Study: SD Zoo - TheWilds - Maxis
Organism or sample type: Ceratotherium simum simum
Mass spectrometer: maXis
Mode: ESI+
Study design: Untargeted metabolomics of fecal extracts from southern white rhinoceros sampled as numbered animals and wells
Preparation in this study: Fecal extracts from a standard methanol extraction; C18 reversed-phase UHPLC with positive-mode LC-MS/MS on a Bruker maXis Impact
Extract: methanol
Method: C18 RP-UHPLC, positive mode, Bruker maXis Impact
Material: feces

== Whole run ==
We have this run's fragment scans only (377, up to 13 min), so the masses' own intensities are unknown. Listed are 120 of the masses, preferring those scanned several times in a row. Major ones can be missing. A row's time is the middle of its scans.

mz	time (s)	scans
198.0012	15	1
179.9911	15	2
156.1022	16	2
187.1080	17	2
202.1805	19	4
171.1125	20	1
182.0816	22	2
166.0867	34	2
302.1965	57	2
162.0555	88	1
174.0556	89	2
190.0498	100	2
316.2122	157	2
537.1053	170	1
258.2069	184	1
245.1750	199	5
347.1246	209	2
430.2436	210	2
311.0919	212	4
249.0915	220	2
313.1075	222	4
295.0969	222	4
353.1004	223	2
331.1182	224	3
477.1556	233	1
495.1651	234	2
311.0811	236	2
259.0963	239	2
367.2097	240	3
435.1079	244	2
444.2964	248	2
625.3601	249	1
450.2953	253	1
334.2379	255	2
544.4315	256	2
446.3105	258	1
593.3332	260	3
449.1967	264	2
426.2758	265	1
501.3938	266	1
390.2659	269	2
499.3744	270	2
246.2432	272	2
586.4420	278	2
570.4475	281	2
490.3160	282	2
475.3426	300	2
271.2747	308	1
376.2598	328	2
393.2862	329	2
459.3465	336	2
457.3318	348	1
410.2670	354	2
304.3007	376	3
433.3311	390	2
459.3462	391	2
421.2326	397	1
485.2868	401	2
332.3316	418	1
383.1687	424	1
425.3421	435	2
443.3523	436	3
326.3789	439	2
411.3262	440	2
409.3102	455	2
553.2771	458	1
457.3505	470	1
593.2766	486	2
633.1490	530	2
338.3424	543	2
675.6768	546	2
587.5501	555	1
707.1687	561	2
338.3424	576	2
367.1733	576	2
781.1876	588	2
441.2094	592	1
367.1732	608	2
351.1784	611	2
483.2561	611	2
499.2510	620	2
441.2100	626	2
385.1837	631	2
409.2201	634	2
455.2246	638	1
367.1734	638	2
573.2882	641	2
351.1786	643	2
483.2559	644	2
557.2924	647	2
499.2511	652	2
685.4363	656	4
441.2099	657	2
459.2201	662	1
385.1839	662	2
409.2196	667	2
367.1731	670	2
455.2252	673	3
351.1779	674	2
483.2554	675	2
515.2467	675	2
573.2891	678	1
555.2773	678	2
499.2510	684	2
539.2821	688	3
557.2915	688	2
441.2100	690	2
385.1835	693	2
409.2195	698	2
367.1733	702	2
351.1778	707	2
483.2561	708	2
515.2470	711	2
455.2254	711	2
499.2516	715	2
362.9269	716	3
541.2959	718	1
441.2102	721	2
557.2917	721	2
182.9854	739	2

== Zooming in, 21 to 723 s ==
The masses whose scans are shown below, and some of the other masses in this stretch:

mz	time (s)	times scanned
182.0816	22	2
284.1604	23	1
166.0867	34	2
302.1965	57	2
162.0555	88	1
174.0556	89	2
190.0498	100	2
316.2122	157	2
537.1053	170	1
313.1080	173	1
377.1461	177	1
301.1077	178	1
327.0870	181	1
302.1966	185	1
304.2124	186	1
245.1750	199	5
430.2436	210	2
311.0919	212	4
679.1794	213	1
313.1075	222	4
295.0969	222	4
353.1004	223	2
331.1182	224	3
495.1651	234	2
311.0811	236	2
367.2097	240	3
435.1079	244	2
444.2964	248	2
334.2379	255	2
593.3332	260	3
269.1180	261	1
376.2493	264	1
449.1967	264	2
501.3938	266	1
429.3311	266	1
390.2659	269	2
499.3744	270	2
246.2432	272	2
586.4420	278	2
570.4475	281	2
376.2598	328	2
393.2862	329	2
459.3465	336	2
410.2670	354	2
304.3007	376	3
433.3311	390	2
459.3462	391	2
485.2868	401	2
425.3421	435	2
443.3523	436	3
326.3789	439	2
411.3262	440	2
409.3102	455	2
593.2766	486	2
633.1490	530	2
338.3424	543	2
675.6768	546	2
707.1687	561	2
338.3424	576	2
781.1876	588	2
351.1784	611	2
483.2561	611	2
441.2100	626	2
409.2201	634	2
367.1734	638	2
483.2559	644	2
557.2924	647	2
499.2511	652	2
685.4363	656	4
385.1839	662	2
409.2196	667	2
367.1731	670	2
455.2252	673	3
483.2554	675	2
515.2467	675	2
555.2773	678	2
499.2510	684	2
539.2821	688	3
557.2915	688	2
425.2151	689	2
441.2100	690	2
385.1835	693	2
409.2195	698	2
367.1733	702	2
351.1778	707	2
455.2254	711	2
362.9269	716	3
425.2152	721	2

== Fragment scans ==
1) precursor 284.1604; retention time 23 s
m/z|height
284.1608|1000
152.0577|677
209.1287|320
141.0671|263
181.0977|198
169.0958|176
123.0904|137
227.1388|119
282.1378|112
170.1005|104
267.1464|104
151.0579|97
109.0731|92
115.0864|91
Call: C13H22N3O4+; most likely C13H21N3O4 as [M+H]+. No structure assigned. A better scan would help confirm this.
Annotated peaks:
m/z 115.0864 C5H11N2O+
m/z 123.0904 C7H11N2+
m/z 141.0671 C6H9N2O2+
m/z 181.0977 C9H13N2O2+
m/z 209.1287 C11H17N2O2+ (C2H5NO2 lost)
m/z 227.1388 C11H19N2O3+ (C2H3NO lost)
m/z 284.1608 C13H22N3O4+ precursor

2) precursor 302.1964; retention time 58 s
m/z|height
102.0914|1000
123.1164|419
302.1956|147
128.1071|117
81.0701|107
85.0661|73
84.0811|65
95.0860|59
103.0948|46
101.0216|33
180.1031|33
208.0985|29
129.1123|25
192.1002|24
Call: Tentatively CC1(C)CC(OC(=O)CCC(=O)O)CC(C)(C)N1CCO (C15H27NO5, [M+H]+).
Chance of each structure for C15H27NO5 [M+H]+:
CC1(C)CC(OC(=O)CCC(=O)O)CC(C)(C)N1CCO 64%
CC1(C)CC(O)CC(C)(C)N1CCOC(=O)CCC(=O)O 5%
CCON1C(C)(C)CC(OC(=O)CCC(=O)O)CC1(C)C 4%
CC(O)N1C(C)(C)CC(OC(=O)CCC(=O)O)CC1(C)C 3%
something else 24%
Annotated peaks:
m/z 81.0701 C6H9+
m/z 84.0811 C5H10N+
m/z 85.0661 C5H9O+
m/z 95.0860 C7H11+
m/z 102.0914 C5H12NO+
m/z 123.1164 C9H15+
m/z 128.1071 C7H14NO+
m/z 302.1956 C15H28NO5+ precursor

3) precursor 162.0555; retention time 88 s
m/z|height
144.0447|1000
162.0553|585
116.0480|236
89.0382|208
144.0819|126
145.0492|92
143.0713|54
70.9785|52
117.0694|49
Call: C9H8NO2+; most likely C9H7NO2 as [M+H]+. No structure assigned. A better scan would help confirm this.
Chance of each structure for C9H7NO2 [M+H]+:
2,8-Quinolinediol, O=c1ccc2cccc(O)c2[nH]1 7%
quinoline-2,6-diol, Oc1ccc2nc(O)ccc2c1 7%
2,4-Quinolinediol, Oc1cc(O)c2ccccc2n1 5%
1,5-isoquinolinediol, O=c1[nH]ccc2c(O)cccc12 5%
7-hydroxy-1H-quinolin-2-one, O=c1ccc2ccc(O)cc2[nH]1 3%
something else 73%
Annotated peaks:
m/z 89.0382 C7H5+ (C2H3NO2 lost)
m/z 144.0447 C9H6NO+ (H2O lost)
m/z 162.0553 C9H8NO2+ precursor

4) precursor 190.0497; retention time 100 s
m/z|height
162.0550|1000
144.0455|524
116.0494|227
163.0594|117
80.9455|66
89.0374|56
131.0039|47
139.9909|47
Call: [M+H]+ of C10H7NO3; a weak lead is Kynurenic acid, O=C(O)c1cc(=O)c2ccccc2[nH]1 or something close to it. Class: Quinolines and derivatives.
Chance of each structure for C10H7NO3 [M+H]+:
Kynurenic acid, O=C(O)c1cc(=O)c2ccccc2[nH]1 46%
8-hydroxy-2-quinolinecarboxylic acid, O=C(O)c1ccc2cccc(O)c2n1 5%
something else 49%
Annotated peaks:
m/z 89.0374 C7H5+
m/z 116.0494 C8H6N+ (C2H2O3 lost)
m/z 144.0455 C9H6NO+ (CH2O2 lost)
m/z 162.0550 C9H8NO2+ (CO lost)

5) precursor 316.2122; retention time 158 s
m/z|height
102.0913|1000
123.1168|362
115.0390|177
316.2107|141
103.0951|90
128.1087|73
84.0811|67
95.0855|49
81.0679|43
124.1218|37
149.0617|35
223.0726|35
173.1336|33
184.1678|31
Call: C16H30NO5+; most likely C16H29NO5 as [M+H]+. No structure assigned. Class: Fatty Acyls.
Chance of each structure for C16H29NO5 [M+H]+:
COC(=O)CCC(=O)OCCN1C(C)(C)CC(O)CC1(C)C 11%
CC1(C)CC(OC(=O)CCCC(=O)O)CC(C)(C)N1CCO (in silico) 3%
COC(=O)CCC(=O)OC1CC(C)(C)N(CCO)C(C)(C)C1 (in silico) 3%
something else 83%
Annotated peaks:
m/z 84.0811 C5H10N+
m/z 95.0855 C7H11+
m/z 102.0913 C5H12NO+
m/z 115.0390 C5H7O3+
m/z 123.1168 C9H15+
m/z 128.1087 C7H14NO+
m/z 316.2107 C16H30NO5+ precursor

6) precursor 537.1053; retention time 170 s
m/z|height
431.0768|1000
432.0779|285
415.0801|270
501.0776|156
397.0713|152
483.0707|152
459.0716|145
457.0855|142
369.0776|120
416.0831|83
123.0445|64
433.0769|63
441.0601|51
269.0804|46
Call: C27H21O12+; most likely C27H20O12 as [M+H]+. No structure assigned.
Annotated peaks:
m/z 269.0804 C16H13O4+
m/z 369.0776 C23H13O5+
m/z 397.0713 C24H13O6+
m/z 415.0801 C24H15O7+
m/z 431.0768 C24H15O8+
m/z 433.0769 C20H17O11+
m/z 441.0601 C25H13O8+
m/z 459.0716 C25H15O9+ (C2H6O3 lost)
m/z 483.0707 C27H15O9+ (3 H2O lost)

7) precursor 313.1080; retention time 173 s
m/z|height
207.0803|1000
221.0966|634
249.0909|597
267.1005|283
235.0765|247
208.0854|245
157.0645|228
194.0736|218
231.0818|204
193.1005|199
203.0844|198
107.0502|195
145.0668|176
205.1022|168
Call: C18H17O5+; most likely C18H16O5 as [M+H]+. No structure assigned.
Annotated peaks:
m/z 107.0502 C7H7O+
m/z 157.0645 C11H9O+
m/z 193.1005 C15H13+
m/z 203.0844 C16H11+
m/z 205.1022 C16H13+
m/z 207.0803 C15H11O+
m/z 221.0966 C16H13O+ (C2H4O4 lost)
m/z 231.0818 C17H11O+
m/z 235.0765 C16H11O2+ (C2H6O3 lost)
m/z 249.0909 C17H13O2+ (CH2O2 + H2O lost)
m/z 267.1005 C17H15O3+ (CH2O2 lost)

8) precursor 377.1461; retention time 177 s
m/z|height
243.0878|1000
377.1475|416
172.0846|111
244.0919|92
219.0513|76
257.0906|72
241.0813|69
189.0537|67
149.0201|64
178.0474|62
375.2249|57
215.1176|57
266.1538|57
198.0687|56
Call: [M+H]+ of C17H20N4O6, probably Riboflavin, Cc1cc2nc3c(=O)[nH]c(=O)nc-3n(CC(O)C(O)C(O)CO)c2cc1C. Class: Pteridines and derivatives.
Chance of each structure for C17H20N4O6 [M+H]+:
Riboflavin, Cc1cc2nc3c(=O)[nH]c(=O)nc-3n(CC(O)C(O)C(O)CO)c2cc1C 88%
something else 12%
Annotated peaks:
m/z 149.0201 C3H5N2O5+
m/z 178.0474 C4H8N3O5+
m/z 215.1176 C13H15N2O+
m/z 219.0513 C9H7N4O3+
m/z 241.0813 C10H13N2O5+
m/z 377.1475 C17H21N4O6+ precursor

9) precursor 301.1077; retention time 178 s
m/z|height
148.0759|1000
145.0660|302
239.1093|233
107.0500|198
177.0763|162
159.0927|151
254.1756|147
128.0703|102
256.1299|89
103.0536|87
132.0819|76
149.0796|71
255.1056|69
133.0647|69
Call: Fragments with one fitting formula: 132.0819 C9H10N+.

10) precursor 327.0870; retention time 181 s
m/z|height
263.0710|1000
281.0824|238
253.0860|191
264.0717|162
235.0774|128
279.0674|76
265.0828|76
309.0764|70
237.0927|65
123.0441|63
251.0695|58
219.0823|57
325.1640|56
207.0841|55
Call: C18H15O6+; most likely C18H14O6 as [M+H]+. No structure assigned.
Annotated peaks:
m/z 219.0823 C16H11O+
m/z 235.0774 C16H11O2+ (C2H4O4 lost)
m/z 237.0927 C16H13O2+ (C2H2O4 lost)
m/z 251.0695 C16H11O3+ (C2H4O3 lost)
m/z 253.0860 C16H13O3+ (C2H2O3 lost)
m/z 263.0710 C17H11O3+ (CH2O2 + H2O lost)
m/z 279.0674 C17H11O4+ (CH4O2 lost)
m/z 281.0824 C17H13O4+ (CH2O2 lost)
m/z 309.0764 C18H13O5+ (H2O lost)

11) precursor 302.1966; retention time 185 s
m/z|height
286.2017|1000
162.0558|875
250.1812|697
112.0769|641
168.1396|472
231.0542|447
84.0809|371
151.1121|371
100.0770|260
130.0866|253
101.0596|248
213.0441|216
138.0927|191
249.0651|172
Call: Best ion formula, uncertain: C15H28NO5+.
Annotated peaks:
m/z 84.0809 C5H10N+
m/z 100.0770 C5H10NO+
m/z 101.0596 C5H9O2+
m/z 112.0769 C6H10NO+
m/z 130.0866 C6H12NO2+
m/z 138.0927 C8H12NO+
m/z 151.1121 C10H15O+
m/z 162.0558 C9H8NO2+
m/z 168.1396 C10H18NO+

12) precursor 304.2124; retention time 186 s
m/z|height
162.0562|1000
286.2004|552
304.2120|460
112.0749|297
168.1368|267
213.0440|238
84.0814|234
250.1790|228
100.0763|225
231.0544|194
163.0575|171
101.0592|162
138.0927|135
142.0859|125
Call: C15H30NO5+; most likely C15H29NO5 as [M+H]+. No structure assigned.
Chance of each structure for C15H29NO5 [M+H]+:
O=C(O)CCCCCCCC(O)CNCCCCC(=O)O (in silico) 11%
something else 89%
Annotated peaks:
m/z 84.0814 C5H10N+
m/z 100.0763 C5H10NO+
m/z 101.0592 C5H9O2+
m/z 112.0749 C6H10NO+
m/z 138.0927 C8H12NO+
m/z 142.0859 C7H12NO2+
m/z 250.1790 C15H24NO2+ (3 H2O lost)
m/z 286.2004 C15H28NO4+ (H2O lost)
m/z 304.2120 C15H30NO5+ precursor

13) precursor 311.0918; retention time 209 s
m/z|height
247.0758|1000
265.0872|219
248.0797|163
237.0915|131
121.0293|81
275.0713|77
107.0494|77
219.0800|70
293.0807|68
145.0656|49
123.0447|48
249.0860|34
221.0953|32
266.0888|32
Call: C18H15O5+; most likely C18H14O5 as [M+H]+. No structure assigned.
Annotated peaks:
m/z 107.0494 C7H7O+
m/z 121.0293 C7H5O2+
m/z 145.0656 C10H9O+
m/z 219.0800 C16H11O+ (C2H4O4 lost)
m/z 237.0915 C16H13O2+ (C2H2O3 lost)
m/z 247.0758 C17H11O2+ (CH2O2 + H2O lost)
m/z 265.0872 C17H13O3+ (CH2O2 lost)
m/z 275.0713 C18H11O3+ (2 H2O lost)
m/z 293.0807 C18H13O4+ (H2O lost)

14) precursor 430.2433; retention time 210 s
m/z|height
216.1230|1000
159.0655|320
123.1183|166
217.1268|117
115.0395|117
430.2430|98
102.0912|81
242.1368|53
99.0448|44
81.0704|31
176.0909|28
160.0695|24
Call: [M+H]+ of C21H35NO8, probably COC(=O)CCC(=O)OCCN1C(C)(C)CC(OC(=O)CCC(=O)OC)CC1(C)C. Class: Carboxylic acids and derivatives.
Chance of each structure for C21H35NO8 [M+H]+:
COC(=O)CCC(=O)OCCN1C(C)(C)CC(OC(=O)CCC(=O)OC)CC1(C)C 78%
something else 22%
Annotated peaks:
m/z 99.0448 C5H7O2+
m/z 102.0912 C5H12NO+
m/z 115.0395 C5H7O3+ (*C(=O)CCC(=O)OC)
m/z 123.1183 C9H15+
m/z 159.0655 C7H11O4+ (*CCOC(=O)CCC(=O)OC)
m/z 216.1230 C10H18NO4+
m/z 430.2430 C21H36NO8+ precursor

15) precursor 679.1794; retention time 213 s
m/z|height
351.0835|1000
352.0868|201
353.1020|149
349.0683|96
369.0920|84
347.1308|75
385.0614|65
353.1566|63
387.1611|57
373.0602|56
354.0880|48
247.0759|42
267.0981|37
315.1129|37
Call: Best ion formula, uncertain: C36H32NaO12+.

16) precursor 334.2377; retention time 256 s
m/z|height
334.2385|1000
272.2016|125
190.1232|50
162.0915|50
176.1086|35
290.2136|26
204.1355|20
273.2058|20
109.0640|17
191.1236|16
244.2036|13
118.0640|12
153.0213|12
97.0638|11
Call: C20H32NO3+; most likely C20H31NO3 as [M+H]+. No structure assigned.
Annotated peaks:
m/z 97.0638 C6H9O+
m/z 109.0640 C7H9O+
m/z 118.0640 C8H8N+
m/z 162.0915 C10H12NO+
m/z 176.1086 C11H14NO+
m/z 190.1232 C12H16NO+
m/z 272.2016 C18H26NO+ (C2H6O2 lost)
m/z 290.2136 C18H28NO2+ (C2H4O lost)
m/z 334.2385 C20H32NO3+ precursor

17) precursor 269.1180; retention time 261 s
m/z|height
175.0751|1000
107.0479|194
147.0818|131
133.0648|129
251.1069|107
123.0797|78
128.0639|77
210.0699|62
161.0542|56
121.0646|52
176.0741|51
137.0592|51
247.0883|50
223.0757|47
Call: Ion formula C17H17O3+; adduct and structure open. A better scan would help confirm this.
Annotated peaks:
m/z 107.0479 C7H7O+
m/z 121.0646 C8H9O+
m/z 123.0797 C8H11O+
m/z 133.0648 C9H9O+
m/z 147.0818 C10H11O+
m/z 175.0751 C11H11O2+ (C6H6O lost)
m/z 223.0757 C15H11O2+ (C2H6O lost)
m/z 251.1069 C17H15O2+ (H2O lost)

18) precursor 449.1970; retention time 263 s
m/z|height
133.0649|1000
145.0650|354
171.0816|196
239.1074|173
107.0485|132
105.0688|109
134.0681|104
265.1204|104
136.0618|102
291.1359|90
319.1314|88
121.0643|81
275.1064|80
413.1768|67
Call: C27H29O6+; most likely C27H28O6 as [M+H]+. No structure assigned.
Annotated peaks:
m/z 105.0688 C8H9+
m/z 107.0485 C7H7O+
m/z 121.0643 C8H9O+
m/z 133.0649 C9H9O+
m/z 145.0650 C10H9O+
m/z 171.0816 C12H11O+
m/z 239.1074 C16H15O2+
m/z 265.1204 C18H17O2+
m/z 275.1064 C19H15O2+
m/z 291.1359 C20H19O2+
m/z 319.1314 C21H19O3+
m/z 413.1768 C27H25O4+ (2 H2O lost)

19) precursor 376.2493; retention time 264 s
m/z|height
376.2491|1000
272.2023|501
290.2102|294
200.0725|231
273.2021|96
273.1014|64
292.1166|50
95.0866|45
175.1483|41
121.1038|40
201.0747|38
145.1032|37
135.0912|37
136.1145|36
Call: Best ion formula, uncertain: C22H34NO4+.
Annotated peaks:
m/z 95.0866 C7H11+
m/z 175.1483 C13H19+
m/z 200.0725 C12H10NO2+
m/z 272.2023 C18H26NO+
m/z 290.2102 C18H28NO2+ (C4H6O2 lost)
m/z 376.2491 C22H34NO4+ precursor

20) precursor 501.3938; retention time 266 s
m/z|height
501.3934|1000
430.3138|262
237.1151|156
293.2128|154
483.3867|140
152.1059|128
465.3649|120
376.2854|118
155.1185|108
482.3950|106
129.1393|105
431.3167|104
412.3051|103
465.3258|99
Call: Losses from the precursor: H2O to 483.3867. Fragments with one fitting formula: 129.1393 C7H17N2+.

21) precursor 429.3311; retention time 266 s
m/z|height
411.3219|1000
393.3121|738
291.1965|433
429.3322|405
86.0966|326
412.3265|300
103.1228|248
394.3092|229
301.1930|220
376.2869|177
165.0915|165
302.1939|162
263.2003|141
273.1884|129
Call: C23H45N2O5+; most likely C23H44N2O5 as [M+H]+. No structure assigned.
Annotated peaks:
m/z 86.0966 C5H12N+
m/z 103.1228 C5H15N2+
m/z 165.0915 C10H13O2+
m/z 302.1939 C15H28NO5+
m/z 376.2869 C23H38NO3+ (2 H2O + NH3 lost)
m/z 393.3121 C23H41N2O3+ (2 H2O lost)
m/z 411.3219 C23H43N2O4+ (H2O lost)
m/z 429.3322 C23H45N2O5+ precursor

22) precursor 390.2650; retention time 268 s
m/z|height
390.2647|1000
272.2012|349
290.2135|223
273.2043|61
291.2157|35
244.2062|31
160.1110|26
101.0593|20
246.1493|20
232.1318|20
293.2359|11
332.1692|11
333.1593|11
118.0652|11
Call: C23H36NO4+; most likely C23H35NO4 as [M+H]+. No structure assigned.
Annotated peaks:
m/z 101.0593 C5H9O2+
m/z 160.1110 C11H14N+
m/z 232.1318 C14H18NO2+
m/z 244.2062 C17H26N+
m/z 246.1493 C15H20NO2+
m/z 272.2012 C18H26NO+
m/z 290.2135 C18H28NO2+
m/z 390.2647 C23H36NO4+ precursor

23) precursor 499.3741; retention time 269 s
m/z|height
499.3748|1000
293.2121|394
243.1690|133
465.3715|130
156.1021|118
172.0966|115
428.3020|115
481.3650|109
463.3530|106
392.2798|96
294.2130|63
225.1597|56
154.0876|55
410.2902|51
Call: Best ion formula, uncertain: C27H51N2O6+.
Annotated peaks:
m/z 154.0876 C8H12NO2+
m/z 156.1021 C8H14NO2+
m/z 172.0966 C8H14NO3+
m/z 225.1597 C12H21N2O2+
m/z 243.1690 C12H23N2O3+
m/z 293.2121 C18H29O3+
m/z 410.2902 C23H40NO5+ (C4H11NO lost)
m/z 428.3020 C23H42NO6+ (C4H9N lost)
m/z 463.3530 C27H47N2O4+ (2 H2O lost)
m/z 481.3650 C27H49N2O5+ (H2O lost)
m/z 499.3748 C27H51N2O6+ precursor

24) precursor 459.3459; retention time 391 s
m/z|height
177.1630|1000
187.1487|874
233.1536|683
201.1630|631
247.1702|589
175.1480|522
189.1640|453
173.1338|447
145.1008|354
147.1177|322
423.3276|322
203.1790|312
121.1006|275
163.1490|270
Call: C29H47O4+; most likely C29H46O4 as [M+H]+. No structure assigned. Class: Prenol lipids.
Annotated peaks:
m/z 121.1006 C9H13+
m/z 145.1008 C11H13+
m/z 147.1177 C11H15+
m/z 163.1490 C12H19+
m/z 173.1338 C13H17+
m/z 175.1480 C13H19+
m/z 177.1630 C13H21+
m/z 187.1487 C14H19+
m/z 189.1640 C14H21+
m/z 201.1630 C15H21+
m/z 203.1790 C15H23+
m/z 233.1536 C15H21O2+
m/z 247.1702 C16H23O2+
m/z 423.3276 C29H43O2+ (2 H2O lost)

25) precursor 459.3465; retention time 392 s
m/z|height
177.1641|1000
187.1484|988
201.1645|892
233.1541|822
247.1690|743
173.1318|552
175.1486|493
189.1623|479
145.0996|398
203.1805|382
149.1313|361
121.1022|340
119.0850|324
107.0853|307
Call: C29H47O4+; most likely C29H46O4 as [M+H]+. No structure assigned. Class: Prenol lipids.
Annotated peaks:
m/z 107.0853 C8H11+
m/z 119.0850 C9H11+
m/z 121.1022 C9H13+
m/z 149.1313 C11H17+
m/z 173.1318 C13H17+
m/z 175.1486 C13H19+
m/z 177.1641 C13H21+
m/z 187.1484 C14H19+
m/z 189.1623 C14H21+
m/z 201.1645 C15H21+
m/z 203.1805 C15H23+
m/z 233.1541 C15H21O2+
m/z 247.1690 C16H23O2+

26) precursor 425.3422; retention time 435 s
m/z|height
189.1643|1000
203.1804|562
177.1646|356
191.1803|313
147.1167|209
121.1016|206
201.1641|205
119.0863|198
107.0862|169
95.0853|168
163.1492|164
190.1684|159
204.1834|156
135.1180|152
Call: Ion formula C29H45O2+; adduct and structure open. Class: Prenol lipids.
Annotated peaks:
m/z 95.0853 C7H11+
m/z 107.0862 C8H11+
m/z 119.0863 C9H11+
m/z 121.1016 C9H13+
m/z 135.1180 C10H15+
m/z 147.1167 C11H15+
m/z 163.1492 C12H19+
m/z 177.1646 C13H21+
m/z 189.1643 C14H21+
m/z 191.1803 C14H23+
m/z 201.1641 C15H21+
m/z 203.1804 C15H23+

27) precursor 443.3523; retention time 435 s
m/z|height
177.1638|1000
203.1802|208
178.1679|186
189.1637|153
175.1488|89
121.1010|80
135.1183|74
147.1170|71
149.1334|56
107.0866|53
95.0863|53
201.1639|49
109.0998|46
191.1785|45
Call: C29H47O3+; most likely C29H46O3 as [M+H]+. No structure assigned. Class: Prenol lipids.
Annotated peaks:
m/z 95.0863 C7H11+
m/z 107.0866 C8H11+
m/z 121.1010 C9H13+
m/z 135.1183 C10H15+
m/z 147.1170 C11H15+
m/z 149.1334 C11H17+
m/z 175.1488 C13H19+
m/z 177.1638 C13H21+
m/z 189.1637 C14H21+
m/z 191.1785 C14H23+
m/z 201.1639 C15H21+
m/z 203.1802 C15H23+

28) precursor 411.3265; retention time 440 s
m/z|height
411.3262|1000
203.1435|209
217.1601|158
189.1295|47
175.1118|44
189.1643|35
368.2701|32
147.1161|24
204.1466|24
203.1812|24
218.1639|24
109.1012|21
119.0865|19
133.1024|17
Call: Ion formula C28H43O2+; adduct and structure open.
Annotated peaks:
m/z 109.1012 C8H13+
m/z 119.0865 C9H11+
m/z 133.1024 C10H13+
m/z 147.1161 C11H15+
m/z 175.1118 C12H15O+
m/z 189.1295 C13H17O+
m/z 189.1643 C14H21+
m/z 203.1435 C14H19O+
m/z 203.1812 C15H23+
m/z 217.1601 C15H21O+
m/z 411.3262 C28H43O2+ precursor

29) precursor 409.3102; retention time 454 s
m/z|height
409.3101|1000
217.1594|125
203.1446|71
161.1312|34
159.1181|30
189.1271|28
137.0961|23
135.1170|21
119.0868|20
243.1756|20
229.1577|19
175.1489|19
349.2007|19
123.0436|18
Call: C28H41O2+; most likely C28H40O2 as [M+H]+. No structure assigned.
Chance of each structure for C28H40O2 [M+H]+:
CC1CC(=O)CC2(C)C1CCC1(C)C2CC=C2C3=C(CCC(C)(C)C3=O)CCC21C 24%
CC1(C)CC(=O)C2=C(C1)C1=CCC3C(C)(CCC4C(C)(C)C(=O)CCC43C)C1CC2 13%
something else 63%
Annotated peaks:
m/z 119.0868 C9H11+
m/z 135.1170 C10H15+
m/z 137.0961 C9H13O+
m/z 159.1181 C12H15+
m/z 175.1489 C13H19+
m/z 189.1271 C13H17O+
m/z 203.1446 C14H19O+
m/z 217.1594 C15H21O+
m/z 229.1577 C16H21O+
m/z 243.1756 C17H23O+
m/z 409.3101 C28H41O2+ precursor

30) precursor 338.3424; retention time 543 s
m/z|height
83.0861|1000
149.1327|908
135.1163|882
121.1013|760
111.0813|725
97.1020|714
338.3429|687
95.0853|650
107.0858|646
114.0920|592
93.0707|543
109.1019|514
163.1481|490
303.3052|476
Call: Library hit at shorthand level: FA 22:1 amide | C22H43NO | [M+H]+. Compound class: fatty acid amide.
Annotated peaks:
m/z 83.0861 C6H11+
m/z 93.0707 C7H9+
m/z 95.0853 C7H11+
m/z 97.1020 C7H13+
m/z 107.0858 C8H11+
m/z 109.1019 C8H13+
m/z 111.0813 C7H11O+
m/z 114.0920 C6H12NO+
m/z 121.1013 C9H13+
m/z 135.1163 C10H15+
m/z 149.1327 C11H17+
m/z 163.1481 C12H19+
m/z 303.3052 C22H39+ (H2O + NH3 lost)
m/z 338.3429 C22H44NO+ precursor

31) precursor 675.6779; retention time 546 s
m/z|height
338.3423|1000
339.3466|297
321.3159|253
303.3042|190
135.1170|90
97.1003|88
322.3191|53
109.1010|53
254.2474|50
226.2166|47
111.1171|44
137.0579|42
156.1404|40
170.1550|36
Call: Appears at about the same time as scan 30, and the two masses fit one molecule, C22H43NO, as [M+H]+ there and [2M+H]+ here. The ion is then C44H87N2O2+.
Annotated peaks:
m/z 97.1003 C7H13+
m/z 109.1010 C8H13+
m/z 111.1171 C8H15+
m/z 135.1170 C10H15+
m/z 226.2166 C14H28NO+
m/z 254.2474 C16H32NO+
m/z 321.3159 C22H41O+
m/z 338.3423 C22H44NO+

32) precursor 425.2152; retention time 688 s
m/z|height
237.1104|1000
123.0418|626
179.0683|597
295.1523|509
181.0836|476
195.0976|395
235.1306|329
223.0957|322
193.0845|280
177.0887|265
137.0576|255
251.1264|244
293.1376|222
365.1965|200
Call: C20H34NaO8+; most likely C20H34O8 as [M+Na]+. No structure assigned.
Annotated peaks:
m/z 177.0887 C9H14NaO2+
m/z 179.0683 C8H12NaO3+
m/z 181.0836 C8H14NaO3+
m/z 235.1306 C12H20NaO3+
m/z 293.1376 C14H22NaO5+

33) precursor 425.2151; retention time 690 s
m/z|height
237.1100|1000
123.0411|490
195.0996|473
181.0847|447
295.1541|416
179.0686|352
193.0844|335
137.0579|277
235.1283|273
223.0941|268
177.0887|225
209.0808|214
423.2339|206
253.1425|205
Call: C20H34NaO8+; most likely C20H34O8 as [M+Na]+. No structure assigned.
Annotated peaks:
m/z 177.0887 C9H14NaO2+
m/z 179.0686 C8H12NaO3+
m/z 193.0844 C9H14NaO3+
m/z 195.0996 C9H16NaO3+
m/z 223.0941 C10H16NaO4+

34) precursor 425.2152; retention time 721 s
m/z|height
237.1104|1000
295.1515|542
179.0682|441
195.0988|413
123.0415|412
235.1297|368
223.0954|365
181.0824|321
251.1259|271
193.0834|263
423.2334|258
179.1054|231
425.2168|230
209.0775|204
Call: C20H34NaO8+; most likely C20H34O8 as [M+Na]+. No structure assigned.
Annotated peaks:
m/z 179.0682 C8H12NaO3+
m/z 181.0824 C8H14NaO3+
m/z 193.0834 C9H14NaO3+
m/z 195.0988 C9H16NaO3+
m/z 209.0775 C9H14NaO4+
m/z 235.1297 C12H20NaO3+
m/z 295.1515 C14H24NaO5+
m/z 425.2168 C20H34NaO8+ precursor

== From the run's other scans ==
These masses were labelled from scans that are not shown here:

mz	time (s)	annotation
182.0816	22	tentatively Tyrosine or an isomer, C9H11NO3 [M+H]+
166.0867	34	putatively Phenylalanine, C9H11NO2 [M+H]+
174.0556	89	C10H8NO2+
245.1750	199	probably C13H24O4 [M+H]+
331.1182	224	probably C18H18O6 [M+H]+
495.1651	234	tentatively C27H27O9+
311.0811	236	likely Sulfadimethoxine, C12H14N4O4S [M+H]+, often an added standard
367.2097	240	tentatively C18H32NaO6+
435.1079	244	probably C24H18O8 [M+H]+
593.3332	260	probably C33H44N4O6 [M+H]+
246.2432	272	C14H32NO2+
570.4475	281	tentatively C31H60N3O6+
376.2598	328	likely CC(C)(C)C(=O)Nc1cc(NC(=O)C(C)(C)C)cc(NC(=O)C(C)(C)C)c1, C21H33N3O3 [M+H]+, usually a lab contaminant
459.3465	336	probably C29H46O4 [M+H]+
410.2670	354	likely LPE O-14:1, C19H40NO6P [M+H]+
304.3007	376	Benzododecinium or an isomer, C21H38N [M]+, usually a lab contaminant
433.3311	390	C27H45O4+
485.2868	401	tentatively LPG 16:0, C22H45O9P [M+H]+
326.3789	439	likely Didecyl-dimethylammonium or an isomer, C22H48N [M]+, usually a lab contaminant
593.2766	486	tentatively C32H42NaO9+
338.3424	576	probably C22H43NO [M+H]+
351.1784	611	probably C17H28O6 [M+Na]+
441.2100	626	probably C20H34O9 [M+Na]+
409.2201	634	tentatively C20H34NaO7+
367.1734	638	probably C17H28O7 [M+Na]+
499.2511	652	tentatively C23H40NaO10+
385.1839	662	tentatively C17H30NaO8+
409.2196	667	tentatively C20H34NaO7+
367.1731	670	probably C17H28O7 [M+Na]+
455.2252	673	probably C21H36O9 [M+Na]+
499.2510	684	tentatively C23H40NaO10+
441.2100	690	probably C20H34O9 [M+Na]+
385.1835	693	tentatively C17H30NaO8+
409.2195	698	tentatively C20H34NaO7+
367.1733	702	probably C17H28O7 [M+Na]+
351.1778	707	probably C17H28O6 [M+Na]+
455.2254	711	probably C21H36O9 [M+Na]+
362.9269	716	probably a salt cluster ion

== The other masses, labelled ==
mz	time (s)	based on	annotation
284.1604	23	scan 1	probably C13H21N3O4 [M+H]+
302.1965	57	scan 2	tentatively CC1(C)CC(OC(=O)CCC(=O)O)CC(C)(C)N1CCO, C15H27NO5 [M+H]+, usually a lab contaminant
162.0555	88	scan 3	probably C9H7NO2 [M+H]+
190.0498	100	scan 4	tentatively Kynurenic acid or an isomer, C10H7NO3 [M+H]+
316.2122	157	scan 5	probably C16H29NO5 [M+H]+
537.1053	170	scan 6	probably C27H20O12 [M+H]+
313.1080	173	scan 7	probably C18H16O5 [M+H]+
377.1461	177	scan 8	likely Riboflavin, C17H20N4O6 [M+H]+
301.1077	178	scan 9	unassigned
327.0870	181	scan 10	probably C18H14O6 [M+H]+
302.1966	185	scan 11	tentatively C15H28NO5+
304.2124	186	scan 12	probably C15H29NO5 [M+H]+
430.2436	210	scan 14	likely COC(=O)CCC(=O)OCCN1C(C)(C)CC(OC(=O)CCC(=O)OC)CC1(C)C, C21H35NO8 [M+H]+, usually a lab contaminant
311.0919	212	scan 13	probably C18H14O5 [M+H]+
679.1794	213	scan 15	tentatively C36H32NaO12+
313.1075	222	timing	probably [M+H-H2O]+ of the molecule that gives 331.1182 (C18H18O6)
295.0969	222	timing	probably [M+H-2H2O]+ of the molecule that gives 331.1182 (C18H18O6)
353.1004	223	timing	probably [M+Na]+ of the molecule that gives 331.1182 (C18H18O6)
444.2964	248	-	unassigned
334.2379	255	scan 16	probably C20H31NO3 [M+H]+
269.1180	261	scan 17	probably C17H17O3+
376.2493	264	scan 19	tentatively C22H34NO4+
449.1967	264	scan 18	probably C27H28O6 [M+H]+
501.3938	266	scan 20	unassigned
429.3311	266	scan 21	probably C23H44N2O5 [M+H]+
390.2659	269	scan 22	probably C23H35NO4 [M+H]+
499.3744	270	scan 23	tentatively C27H51N2O6+
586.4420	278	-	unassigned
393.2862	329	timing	probably [M+NH4]+ of the molecule that gives 376.2598 (C21H33N3O3), usually a lab contaminant
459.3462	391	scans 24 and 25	probably C29H46O4 [M+H]+
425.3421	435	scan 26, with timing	probably [M+H-H2O]+ of the molecule that gives 443.3523 (C29H46O3)
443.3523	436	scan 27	probably C29H46O3 [M+H]+
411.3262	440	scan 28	C28H43O2+
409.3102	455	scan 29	probably C28H40O2 [M+H]+
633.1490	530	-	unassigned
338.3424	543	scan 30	putatively FA 22:1 amide, C22H43NO [M+H]+, usually a lab contaminant
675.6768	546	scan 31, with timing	probably [2M+H]+ of the molecule that gives 338.3424 (putatively FA 22:1 amide), usually a lab contaminant
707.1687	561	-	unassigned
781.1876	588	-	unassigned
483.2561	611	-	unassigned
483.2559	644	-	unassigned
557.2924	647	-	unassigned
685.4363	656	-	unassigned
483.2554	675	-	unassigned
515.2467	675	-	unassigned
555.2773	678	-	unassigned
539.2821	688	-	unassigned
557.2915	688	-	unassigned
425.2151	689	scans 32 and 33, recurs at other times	probably C20H34O8 [M+Na]+ (perhaps background, or a peak's tail)
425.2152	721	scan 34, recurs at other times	probably C20H34O8 [M+Na]+ (perhaps background, or a peak's tail)

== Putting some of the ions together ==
- At 224 s, 4 masses probably come from one molecule, C18H18O6: 331.1182 [M+H]+, 353.1004 [M+Na]+, 313.1075 [M+H-H2O]+ and 295.0969 [M+H-2H2O]+.
- At 328 s, 2 masses probably come from one molecule, likely CC(C)(C)C(=O)Nc1cc(NC(=O)C(C)(C)C)cc(NC(=O)C(C)(C)C)c1 (C21H33N3O3), usually a lab contaminant: 376.2598 [M+H]+ and 393.2862 [M+NH4]+.
- At 436 s, 2 masses probably come from one molecule, C29H46O3: 443.3523 [M+H]+ and 425.3421 [M+H-H2O]+.
- At 543 s, 2 masses probably come from one molecule, putatively FA 22:1 amide (C22H43NO), usually a lab contaminant: 338.3424 [M+H]+ and 675.6768 [2M+H]+.